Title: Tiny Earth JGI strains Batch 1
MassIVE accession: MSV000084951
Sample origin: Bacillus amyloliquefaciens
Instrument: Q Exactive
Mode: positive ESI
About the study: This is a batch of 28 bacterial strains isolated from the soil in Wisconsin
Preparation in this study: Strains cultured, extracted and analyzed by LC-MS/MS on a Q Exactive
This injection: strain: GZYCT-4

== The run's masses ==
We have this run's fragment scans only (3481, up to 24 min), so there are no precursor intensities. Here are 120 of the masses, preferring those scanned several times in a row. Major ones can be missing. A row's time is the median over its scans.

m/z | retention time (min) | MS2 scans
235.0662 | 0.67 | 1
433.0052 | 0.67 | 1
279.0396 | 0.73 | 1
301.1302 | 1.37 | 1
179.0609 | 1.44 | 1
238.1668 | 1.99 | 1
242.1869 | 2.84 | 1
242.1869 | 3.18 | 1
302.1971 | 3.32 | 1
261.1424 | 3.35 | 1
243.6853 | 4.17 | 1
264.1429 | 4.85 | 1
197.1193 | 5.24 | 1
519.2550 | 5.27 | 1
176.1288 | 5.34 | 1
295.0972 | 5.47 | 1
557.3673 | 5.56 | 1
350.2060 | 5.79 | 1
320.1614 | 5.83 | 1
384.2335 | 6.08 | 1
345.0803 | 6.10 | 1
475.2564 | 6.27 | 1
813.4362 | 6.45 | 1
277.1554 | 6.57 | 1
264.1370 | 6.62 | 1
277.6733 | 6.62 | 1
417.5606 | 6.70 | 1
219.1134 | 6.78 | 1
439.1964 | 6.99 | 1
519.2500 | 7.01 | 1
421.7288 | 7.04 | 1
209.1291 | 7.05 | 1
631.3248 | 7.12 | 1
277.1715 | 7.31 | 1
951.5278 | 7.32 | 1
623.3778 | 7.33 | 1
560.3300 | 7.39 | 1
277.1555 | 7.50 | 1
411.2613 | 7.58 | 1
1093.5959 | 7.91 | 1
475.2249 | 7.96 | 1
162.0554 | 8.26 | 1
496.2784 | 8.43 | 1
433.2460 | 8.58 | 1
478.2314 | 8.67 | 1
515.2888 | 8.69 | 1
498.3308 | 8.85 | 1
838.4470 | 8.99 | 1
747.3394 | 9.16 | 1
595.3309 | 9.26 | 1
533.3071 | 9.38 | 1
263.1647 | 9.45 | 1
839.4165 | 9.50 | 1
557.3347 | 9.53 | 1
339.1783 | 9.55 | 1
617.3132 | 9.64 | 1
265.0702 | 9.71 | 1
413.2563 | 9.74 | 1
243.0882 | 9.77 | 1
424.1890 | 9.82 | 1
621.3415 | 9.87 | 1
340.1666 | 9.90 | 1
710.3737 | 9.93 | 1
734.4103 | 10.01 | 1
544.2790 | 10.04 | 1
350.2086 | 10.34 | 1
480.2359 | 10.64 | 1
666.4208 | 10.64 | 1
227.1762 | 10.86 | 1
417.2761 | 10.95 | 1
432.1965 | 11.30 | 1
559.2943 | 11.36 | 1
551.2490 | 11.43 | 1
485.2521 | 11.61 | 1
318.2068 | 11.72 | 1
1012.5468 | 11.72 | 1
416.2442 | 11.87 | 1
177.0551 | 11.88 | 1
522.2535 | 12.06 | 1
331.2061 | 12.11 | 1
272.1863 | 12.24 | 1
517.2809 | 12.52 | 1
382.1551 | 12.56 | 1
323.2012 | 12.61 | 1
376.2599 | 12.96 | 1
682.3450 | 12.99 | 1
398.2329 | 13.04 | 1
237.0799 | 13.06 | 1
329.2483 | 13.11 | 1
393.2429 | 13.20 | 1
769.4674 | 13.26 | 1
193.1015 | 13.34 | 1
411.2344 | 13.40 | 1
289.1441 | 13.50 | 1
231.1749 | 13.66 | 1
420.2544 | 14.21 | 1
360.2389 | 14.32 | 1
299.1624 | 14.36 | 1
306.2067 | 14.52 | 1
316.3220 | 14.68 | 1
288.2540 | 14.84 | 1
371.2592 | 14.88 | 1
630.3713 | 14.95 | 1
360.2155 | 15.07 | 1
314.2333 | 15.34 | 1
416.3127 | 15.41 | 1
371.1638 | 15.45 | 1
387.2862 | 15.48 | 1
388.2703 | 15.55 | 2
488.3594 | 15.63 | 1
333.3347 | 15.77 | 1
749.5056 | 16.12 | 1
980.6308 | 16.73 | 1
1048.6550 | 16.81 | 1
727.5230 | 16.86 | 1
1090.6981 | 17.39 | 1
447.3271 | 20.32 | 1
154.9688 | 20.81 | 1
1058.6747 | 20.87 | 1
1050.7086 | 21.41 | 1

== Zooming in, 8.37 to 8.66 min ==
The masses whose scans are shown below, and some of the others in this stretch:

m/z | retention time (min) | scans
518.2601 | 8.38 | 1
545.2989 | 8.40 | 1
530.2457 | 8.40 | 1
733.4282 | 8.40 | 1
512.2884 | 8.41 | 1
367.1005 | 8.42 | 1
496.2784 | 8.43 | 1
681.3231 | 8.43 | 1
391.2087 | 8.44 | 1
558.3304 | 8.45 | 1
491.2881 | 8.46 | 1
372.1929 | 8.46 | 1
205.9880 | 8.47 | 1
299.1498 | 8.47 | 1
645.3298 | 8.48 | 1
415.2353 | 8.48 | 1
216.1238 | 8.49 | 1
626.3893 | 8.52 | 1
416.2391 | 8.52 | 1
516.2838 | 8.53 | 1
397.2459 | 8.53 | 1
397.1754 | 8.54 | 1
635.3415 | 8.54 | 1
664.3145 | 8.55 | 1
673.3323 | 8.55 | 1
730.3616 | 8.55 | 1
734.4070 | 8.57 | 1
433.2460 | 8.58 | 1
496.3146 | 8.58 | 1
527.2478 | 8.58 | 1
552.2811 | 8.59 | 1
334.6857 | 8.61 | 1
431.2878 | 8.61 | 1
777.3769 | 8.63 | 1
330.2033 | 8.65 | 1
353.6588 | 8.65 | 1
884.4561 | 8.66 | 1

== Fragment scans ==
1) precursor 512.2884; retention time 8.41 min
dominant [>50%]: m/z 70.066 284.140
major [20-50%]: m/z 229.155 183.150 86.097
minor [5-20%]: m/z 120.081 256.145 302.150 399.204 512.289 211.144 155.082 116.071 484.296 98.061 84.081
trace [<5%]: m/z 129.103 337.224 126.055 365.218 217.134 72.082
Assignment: C27H38N5O5+; most likely C27H37N5O5 as [M+H]+. No structure assigned. Estimated probability 0.85.
Peaks: 70.066: C4H8N+; 84.081: C5H10N+; 86.097: C5H12N+; 98.061: C5H8NO+; 116.071: C5H10NO2+; 120.081: C8H10N+; 129.103: C6H13N2O+; 155.082: C7H11N2O2+; 183.150: C10H19N2O+; 211.144: C11H19N2O2+; 229.155: C11H21N2O3+; 256.145: C15H18N3O+; 284.140: C16H18N3O2+; 399.204: C21H27N4O4+; 512.289: C27H38N5O5+ (precursor)

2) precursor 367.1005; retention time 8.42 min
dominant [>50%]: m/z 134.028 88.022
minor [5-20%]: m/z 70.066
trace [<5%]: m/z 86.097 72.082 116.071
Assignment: Ranked ion formulas (unconfirmed): C13H23N2O6S2+, score 0.36.

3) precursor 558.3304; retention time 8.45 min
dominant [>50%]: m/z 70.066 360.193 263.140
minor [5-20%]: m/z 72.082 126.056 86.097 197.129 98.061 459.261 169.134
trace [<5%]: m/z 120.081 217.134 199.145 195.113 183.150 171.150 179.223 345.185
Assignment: C29H44N5O6+; most likely C29H43N5O6 as [M+H]+. No structure assigned. Estimated probability 0.97.
Peaks: 70.066: C4H8N+; 72.082: C4H10N+; 86.097: C5H12N+; 98.061: C5H8NO+; 120.081: C8H10N+; 126.056: C6H8NO2+; 169.134: C9H17N2O+; 197.129: C10H17N2O2+; 263.140: C14H19N2O3+; 360.193: C19H26N3O4+; 459.261: C24H35N4O5+
Candidates for C29H43N5O6 [M+H]+, with the chance of each: 59% CC(C)C(N)C(=O)NC(C(=O)N1CCCC1C(=O)N1CCCC1C(=O)NC(Cc1ccccc1)C(=O)O)C(C)C; 41% none of these

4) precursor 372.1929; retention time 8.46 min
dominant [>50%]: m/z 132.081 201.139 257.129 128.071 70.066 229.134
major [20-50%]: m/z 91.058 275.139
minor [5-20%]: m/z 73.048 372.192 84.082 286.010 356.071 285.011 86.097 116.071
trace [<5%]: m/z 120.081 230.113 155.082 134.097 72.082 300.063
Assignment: C20H26N3O4+; most likely C20H25N3O4 as [M+H]+. No structure assigned. Estimated probability 0.86.
Peaks: 70.066: C4H8N+; 84.082: C5H10N+; 86.097: C5H12N+; 116.071: C5H10NO2+; 128.071: C6H10NO2+; 132.081: C9H10N+; 201.139: C13H17N2+; 229.134: C14H17N2O+; 257.129: C15H17N2O2+; 275.139: C15H19N2O3+; 372.192: C20H26N3O4+ (precursor)
Candidates for C20H25N3O4 [M+H]+, with the chance of each: 10% O=C(O)C1CCCN1C(=O)C(Cc1ccccc1)N1CN2CCCC2C1=O (in silico); 90% none of these

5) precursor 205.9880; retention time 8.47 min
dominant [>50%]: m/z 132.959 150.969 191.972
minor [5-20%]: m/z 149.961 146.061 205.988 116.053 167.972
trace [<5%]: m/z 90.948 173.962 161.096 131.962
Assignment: Reads as inorganic or metal-containing ion. Estimated probability 0.80.

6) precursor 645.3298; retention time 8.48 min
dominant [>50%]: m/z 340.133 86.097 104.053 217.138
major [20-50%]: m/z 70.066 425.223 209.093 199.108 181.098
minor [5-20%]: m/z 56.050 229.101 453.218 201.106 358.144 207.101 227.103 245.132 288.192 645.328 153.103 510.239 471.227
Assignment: C28H49N6O9S+; most likely C28H48N6O9S as [M+H]+. No structure assigned. Estimated probability 0.93. Likely class: Polypeptides.
Peaks: 56.050: C3H6N+; 70.066: C4H8N+; 86.097: C5H12N+; 104.053: C4H10NS+; 153.103: C8H13N2O+; 181.098: C9H13N2O2+; 199.108: C9H15N2O3+; 201.106: C9H17N2OS+; 207.101: C10H13N3O2+•; 209.093: C10H13N2O3+; 217.138: C10H21N2OS+; 227.103: C10H15N2O4+; 288.192: C13H26N3O4+; 340.133: C15H22N3O4S+; 358.144: C15H24N3O5S+; 510.239: C23H36N5O6S+; 645.328: C28H49N6O9S+ (precursor)

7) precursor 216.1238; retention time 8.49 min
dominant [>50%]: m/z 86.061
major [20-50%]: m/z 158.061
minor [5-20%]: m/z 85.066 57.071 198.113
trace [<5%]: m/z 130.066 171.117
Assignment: C10H18NO4+; most likely C10H17NO4 as [M+H]+. No structure assigned. Estimated probability 0.97. Likely class: Carboxylic acids and derivatives.
Peaks: 57.071: C4H9+; 85.066: C5H9O+; 86.061: C4H8NO+; 198.113: C10H16NO3+
Candidates for C10H17NO4 [M+H]+, with the chance of each: 9% CC(C)CC(=O)C(=O)NCCCC(=O)O (in silico); 7% CCC(C)C(=O)C(=O)NCCCC(=O)O (in silico); 84% none of these

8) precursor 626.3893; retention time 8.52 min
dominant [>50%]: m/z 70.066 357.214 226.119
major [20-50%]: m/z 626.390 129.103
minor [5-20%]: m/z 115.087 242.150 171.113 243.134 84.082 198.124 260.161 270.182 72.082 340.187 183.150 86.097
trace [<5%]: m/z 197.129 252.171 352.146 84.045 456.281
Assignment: By mass alone: 171.113 C8H15N2O2+, 129.103 C6H13N2O+, 115.087 C5H11N2O+, 86.097 C5H12N+, 84.082 C5H10N+, 72.082 C4H10N+.

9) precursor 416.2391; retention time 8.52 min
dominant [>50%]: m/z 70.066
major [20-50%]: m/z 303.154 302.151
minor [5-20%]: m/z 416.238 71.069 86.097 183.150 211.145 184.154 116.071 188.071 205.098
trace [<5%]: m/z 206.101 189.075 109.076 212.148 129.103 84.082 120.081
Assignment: C22H31N4O4+; most likely C22H30N4O4 as [M+H]+. No structure assigned. The selected precursor is its M+1 isotope peak. Estimated probability 0.82.

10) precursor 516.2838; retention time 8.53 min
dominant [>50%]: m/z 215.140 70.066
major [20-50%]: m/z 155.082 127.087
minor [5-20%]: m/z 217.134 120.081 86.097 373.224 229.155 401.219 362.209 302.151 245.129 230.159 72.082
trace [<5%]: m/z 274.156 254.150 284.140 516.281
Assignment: C26H38N5O6+; most likely C26H37N5O6 as [M+H]+. No structure assigned. Estimated probability 0.98. Likely class: Polypeptides.
Peaks: 70.066: C4H8N+; 72.082: C4H10N+; 86.097: C5H12N+; 120.081: C8H10N+; 127.087: C6H11N2O+; 155.082: C7H11N2O2+; 215.140: C10H19N2O3+; 217.134: C13H17N2O+; 229.155: C11H21N2O3+; 245.129: C14H17N2O2+; 274.156: C15H20N3O2+; 302.151: C16H20N3O3+; 362.209: C19H28N3O4+; 373.224: C20H29N4O3+; 401.219: C21H29N4O4+; 516.281: C26H38N5O6+ (precursor)
Candidates for C26H37N5O6 [M+H]+, with the chance of each: 20% CC(C)C(NC(=O)C1CCCN1C(=O)C(Cc1ccccc1)NC(=O)C1CCCN1C(=O)CN)C(=O)O (in silico); 80% none of these

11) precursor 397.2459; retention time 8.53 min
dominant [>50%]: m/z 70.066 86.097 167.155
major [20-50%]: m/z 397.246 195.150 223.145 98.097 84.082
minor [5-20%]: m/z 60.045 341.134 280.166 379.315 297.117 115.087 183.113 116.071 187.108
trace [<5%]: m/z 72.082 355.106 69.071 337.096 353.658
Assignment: Ion formula probably C19H33N4O5+. Estimated probability 0.51.
Peaks: 60.045: C2H6NO+; 69.071: C5H9+; 70.066: C4H8N+; 72.082: C4H10N+; 84.082: C5H10N+; 86.097: C5H12N+; 98.097: C6H12N+; 115.087: C5H11N2O+; 116.071: C5H10NO2+; 167.155: C10H19N2+; 183.113: C9H15N2O2+; 187.108: C8H15N2O3+; 195.150: C11H19N2O+; 223.145: C12H19N2O2+; 280.166: C14H22N3O3+; 397.246: C19H33N4O5+ (precursor)

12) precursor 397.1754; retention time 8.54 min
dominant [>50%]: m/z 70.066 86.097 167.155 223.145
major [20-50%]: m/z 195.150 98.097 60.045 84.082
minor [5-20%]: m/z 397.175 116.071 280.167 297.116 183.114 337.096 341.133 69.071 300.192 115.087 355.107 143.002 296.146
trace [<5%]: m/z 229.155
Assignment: By mass alone: 167.155 C10H19N2+, 116.071 C5H10NO2+, 115.087 C5H11N2O+, 98.097 C6H12N+, 86.097 C5H12N+. Possible markers: 86.097 (leucine or isoleucine immonium).

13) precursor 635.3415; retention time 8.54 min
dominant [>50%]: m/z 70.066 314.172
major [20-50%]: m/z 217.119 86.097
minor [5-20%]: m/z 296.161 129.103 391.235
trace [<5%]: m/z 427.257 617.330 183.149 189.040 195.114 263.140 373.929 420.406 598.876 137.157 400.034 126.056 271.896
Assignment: C30H47N6O9+; most likely C30H46N6O9 as [M+H]+. No structure assigned. Estimated probability 0.77.
Peaks: 70.066: C4H8N+; 86.097: C5H12N+; 129.103: C6H13N2O+; 217.119: C9H17N2O4+; 296.161: C14H22N3O4+; 314.172: C14H24N3O5+; 427.257: C20H35N4O6+
Candidates for C30H46N6O9 [M+H]+, with the chance of each: 12% CC(C)CC(NC(=O)C1CCCN1C(=O)C1CCC(=O)N1)C(=O)N1CCCC1C(=O)N1CCCC1C(=O)NC(C(=O)O)C(C)O (in silico); 88% none of these

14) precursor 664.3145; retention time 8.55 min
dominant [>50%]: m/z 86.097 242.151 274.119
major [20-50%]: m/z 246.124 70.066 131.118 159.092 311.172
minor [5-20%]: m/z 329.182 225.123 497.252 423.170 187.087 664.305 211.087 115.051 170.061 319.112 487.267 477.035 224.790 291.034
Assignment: C30H46N7O8S+; most likely C30H45N7O8S as [M+H]+. No structure assigned. Estimated probability 0.94.
Peaks: 70.066: C4H8N+; 86.097: C5H12N+; 115.051: C4H7N2O2+; 131.118: C6H15N2O+; 159.092: C10H11N2+; 187.087: C11H11N2O+; 225.123: C11H17N2O3+; 242.151: C11H20N3O3+; 246.124: C13H16N3O2+; 487.267: C28H35N6S+; 497.252: C25H33N6O5+
Candidates for C30H45N7O8S [M+H]+, with the chance of each: 21% CSCCC(NC(=O)C(Cc1c[nH]c2ccccc12)NC(=O)C(CO)NC(=O)C(CCC(N)=O)NC(=O)C(N)CC(C)C)C(=O)O (in silico); 79% none of these

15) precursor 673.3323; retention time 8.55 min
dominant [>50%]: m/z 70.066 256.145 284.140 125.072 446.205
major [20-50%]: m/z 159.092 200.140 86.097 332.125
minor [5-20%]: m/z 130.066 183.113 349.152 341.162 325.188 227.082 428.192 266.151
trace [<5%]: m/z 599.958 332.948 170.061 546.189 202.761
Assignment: By mass alone: 159.092 C10H11N2+, 130.066 C9H8N+, 125.072 C6H9N2O+, 86.097 C5H12N+. Possible markers: 159.092 (tryptophan immonium), 86.097 (leucine or isoleucine immonium).

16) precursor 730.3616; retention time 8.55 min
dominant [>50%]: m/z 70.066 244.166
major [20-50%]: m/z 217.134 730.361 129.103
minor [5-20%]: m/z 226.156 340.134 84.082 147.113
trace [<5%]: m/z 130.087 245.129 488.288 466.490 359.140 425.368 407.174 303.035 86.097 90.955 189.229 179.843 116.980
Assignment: C35H52N7O8S+; most likely C35H51N7O8S as [M+H]+. No structure assigned. Estimated probability 0.96.
Peaks: 70.066: C4H8N+; 84.082: C5H10N+; 129.103: C6H13N2O+; 130.087: C6H12NO2+; 147.113: C6H15N2O2+; 217.134: C13H17N2O+; 226.156: C11H20N3O2+; 244.166: C11H22N3O3+; 730.361: C35H52N7O8S+ (precursor)

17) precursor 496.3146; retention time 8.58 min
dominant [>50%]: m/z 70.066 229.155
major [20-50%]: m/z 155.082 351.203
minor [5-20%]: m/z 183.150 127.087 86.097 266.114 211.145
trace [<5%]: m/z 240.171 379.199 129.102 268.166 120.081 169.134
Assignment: C24H42N5O6+; most likely C24H41N5O6 as [M+H]+. No structure assigned. Estimated probability 0.96. Likely class: Polypeptides.
Peaks: 70.066: C4H8N+; 86.097: C5H12N+; 127.087: C6H11N2O+; 155.082: C7H11N2O2+; 183.150: C10H19N2O+; 211.145: C11H19N2O2+; 229.155: C11H21N2O3+; 266.114: C12H16N3O4+; 351.203: C17H27N4O4+

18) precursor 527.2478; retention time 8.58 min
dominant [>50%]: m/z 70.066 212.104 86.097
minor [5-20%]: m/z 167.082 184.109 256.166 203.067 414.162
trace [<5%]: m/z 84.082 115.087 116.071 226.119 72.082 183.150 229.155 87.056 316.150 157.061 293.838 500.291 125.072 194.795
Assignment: C22H35N6O9+; most likely C22H34N6O9 as [M+H]+. No structure assigned. Estimated probability 0.91.
Peaks: 70.066: C4H8N+; 84.082: C5H10N+; 86.097: C5H12N+; 115.087: C5H11N2O+; 167.082: C8H11N2O2+; 184.109: C8H14N3O2+; 203.067: C7H11N2O5+; 212.104: C9H14N3O3+; 256.166: C12H22N3O3+; 414.162: C16H24N5O8+

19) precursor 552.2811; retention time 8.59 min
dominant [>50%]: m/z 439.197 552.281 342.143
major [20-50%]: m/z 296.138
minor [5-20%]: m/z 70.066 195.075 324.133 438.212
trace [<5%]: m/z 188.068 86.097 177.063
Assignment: C27H39N5NaO6+; most likely C27H39N5O6 as [M+Na]+. No structure assigned. Estimated probability 0.96.
Peaks: 70.066: C4H8N+; 195.075: C7H12N2NaO3+; 296.138: C15H19N3NaO2+; 324.133: C16H19N3NaO3+; 342.143: C16H21N3NaO4+; 438.212: C21H29N5NaO4+; 439.197: C21H28N4NaO5+; 552.281: C27H39N5NaO6+ (precursor)
Candidates for C27H39N5O6 [M+Na]+, with the chance of each: 7% CCC(C)C(NC(=O)C1CCCN1C(=O)C(Cc1ccccc1)NC(=O)CNC(=O)C1CCCN1)C(=O)O (in silico); 4% CCC(C)C(NC(=O)C1CCCN1C(=O)C(Cc1ccccc1)NC(=O)C1CCCN1C(=O)CN)C(=O)O; 3% CC(C)CC(NC(=O)C1CCCN1C(=O)C(Cc1ccccc1)NC(=O)CNC(=O)C1CCCN1)C(=O)O (in silico); 86% none of these

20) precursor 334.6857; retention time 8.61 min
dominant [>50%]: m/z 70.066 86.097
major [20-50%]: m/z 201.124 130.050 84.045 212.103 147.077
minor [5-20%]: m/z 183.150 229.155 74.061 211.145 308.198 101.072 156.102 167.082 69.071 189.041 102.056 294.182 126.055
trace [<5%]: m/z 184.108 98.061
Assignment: By mass alone: 130.050 C5H8NO3+, 126.055 C6H8NO2+, 102.056 C4H8NO2+, 101.072 C4H9N2O+, 86.097 C5H12N+, 84.045 C4H6NO+. Possible markers: 86.097 (leucine or isoleucine immonium), 84.045 (glutamate or glutamine fragment).

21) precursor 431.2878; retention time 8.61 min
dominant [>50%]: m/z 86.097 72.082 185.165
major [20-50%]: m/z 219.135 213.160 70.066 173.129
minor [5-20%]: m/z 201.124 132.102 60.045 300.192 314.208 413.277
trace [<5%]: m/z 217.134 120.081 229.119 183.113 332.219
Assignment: C20H39N4O6+; most likely C20H38N4O6 as [M+H]+. No structure assigned. Estimated probability 1.00.
Peaks: 60.045: C2H6NO+; 70.066: C4H8N+; 72.082: C4H10N+; 86.097: C5H12N+; 132.102: C6H14NO2+; 173.129: C8H17N2O2+; 185.165: C10H21N2O+; 201.124: C9H17N2O3+; 213.160: C11H21N2O2+; 219.135: C9H19N2O4+; 300.192: C14H26N3O4+; 413.277: C20H37N4O5+

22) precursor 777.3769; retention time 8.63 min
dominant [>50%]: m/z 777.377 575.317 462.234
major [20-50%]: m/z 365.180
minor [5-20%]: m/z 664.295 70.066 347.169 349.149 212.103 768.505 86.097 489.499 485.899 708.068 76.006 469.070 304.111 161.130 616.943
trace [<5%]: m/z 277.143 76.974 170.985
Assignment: Ion formula probably C33H54N8NaO12+. This scan alone may not settle the call. Estimated probability 0.73.
Peaks: 70.066: C4H8N+; 86.097: C5H12N+; 212.103: C9H14N3O3+; 277.143: C15H18N4Na+; 469.070: C12H14N8NaO11+; 777.377: C33H54N8NaO12+ (precursor)

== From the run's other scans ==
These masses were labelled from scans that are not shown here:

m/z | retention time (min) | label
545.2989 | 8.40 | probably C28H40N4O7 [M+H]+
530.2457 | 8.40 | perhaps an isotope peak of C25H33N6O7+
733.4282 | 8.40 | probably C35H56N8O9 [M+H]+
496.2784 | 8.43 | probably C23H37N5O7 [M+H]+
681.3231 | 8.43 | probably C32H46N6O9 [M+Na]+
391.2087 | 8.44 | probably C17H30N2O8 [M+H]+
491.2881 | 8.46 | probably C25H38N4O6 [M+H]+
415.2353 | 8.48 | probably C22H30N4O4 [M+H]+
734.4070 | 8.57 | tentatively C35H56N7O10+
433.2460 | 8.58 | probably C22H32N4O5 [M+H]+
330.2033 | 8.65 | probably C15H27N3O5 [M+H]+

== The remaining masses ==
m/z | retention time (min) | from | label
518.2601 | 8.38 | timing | probably [M+Na]+ of the molecule that gives 496.2784 (C23H37N5O7)
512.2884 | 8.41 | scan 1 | probably C27H37N5O5 [M+H]+
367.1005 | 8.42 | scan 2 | unknown
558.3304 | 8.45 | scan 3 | probably C29H43N5O6 [M+H]+
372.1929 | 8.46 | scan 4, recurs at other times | probably C20H25N3O4 [M+H]+ (perhaps background, or a peak's tail)
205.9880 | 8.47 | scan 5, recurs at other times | probably an inorganic or metal-containing ion (perhaps background, or a peak's tail)
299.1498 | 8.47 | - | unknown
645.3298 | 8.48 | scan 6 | probably C28H48N6O9S [M+H]+
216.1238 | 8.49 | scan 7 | probably C10H17NO4 [M+H]+
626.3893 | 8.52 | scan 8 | unknown
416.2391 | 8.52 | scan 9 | perhaps an isotope peak of C22H31N4O4+
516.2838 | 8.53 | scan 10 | probably C26H37N5O6 [M+H]+
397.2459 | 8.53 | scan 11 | tentatively C19H33N4O5+
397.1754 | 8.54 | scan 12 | unknown
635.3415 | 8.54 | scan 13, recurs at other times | probably C30H46N6O9 [M+H]+ (perhaps background, or a peak's tail)
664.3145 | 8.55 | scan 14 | probably C30H45N7O8S [M+H]+
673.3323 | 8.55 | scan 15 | unknown
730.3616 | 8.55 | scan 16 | probably C35H51N7O8S [M+H]+
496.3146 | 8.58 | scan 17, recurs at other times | probably C24H41N5O6 [M+H]+ (perhaps background, or a peak's tail)
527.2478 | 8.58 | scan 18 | probably C22H34N6O9 [M+H]+
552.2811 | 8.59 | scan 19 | probably C27H39N5O6 [M+Na]+
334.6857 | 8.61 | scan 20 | unknown
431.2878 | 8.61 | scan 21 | probably C20H38N4O6 [M+H]+
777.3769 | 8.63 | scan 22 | tentatively C33H54N8NaO12+
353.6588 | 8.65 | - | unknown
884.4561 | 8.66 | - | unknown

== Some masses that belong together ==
- At 8.43 min, 2 masses probably come from one molecule, C23H37N5O7: 496.2784 [M+H]+ and 518.2601 [M+Na]+.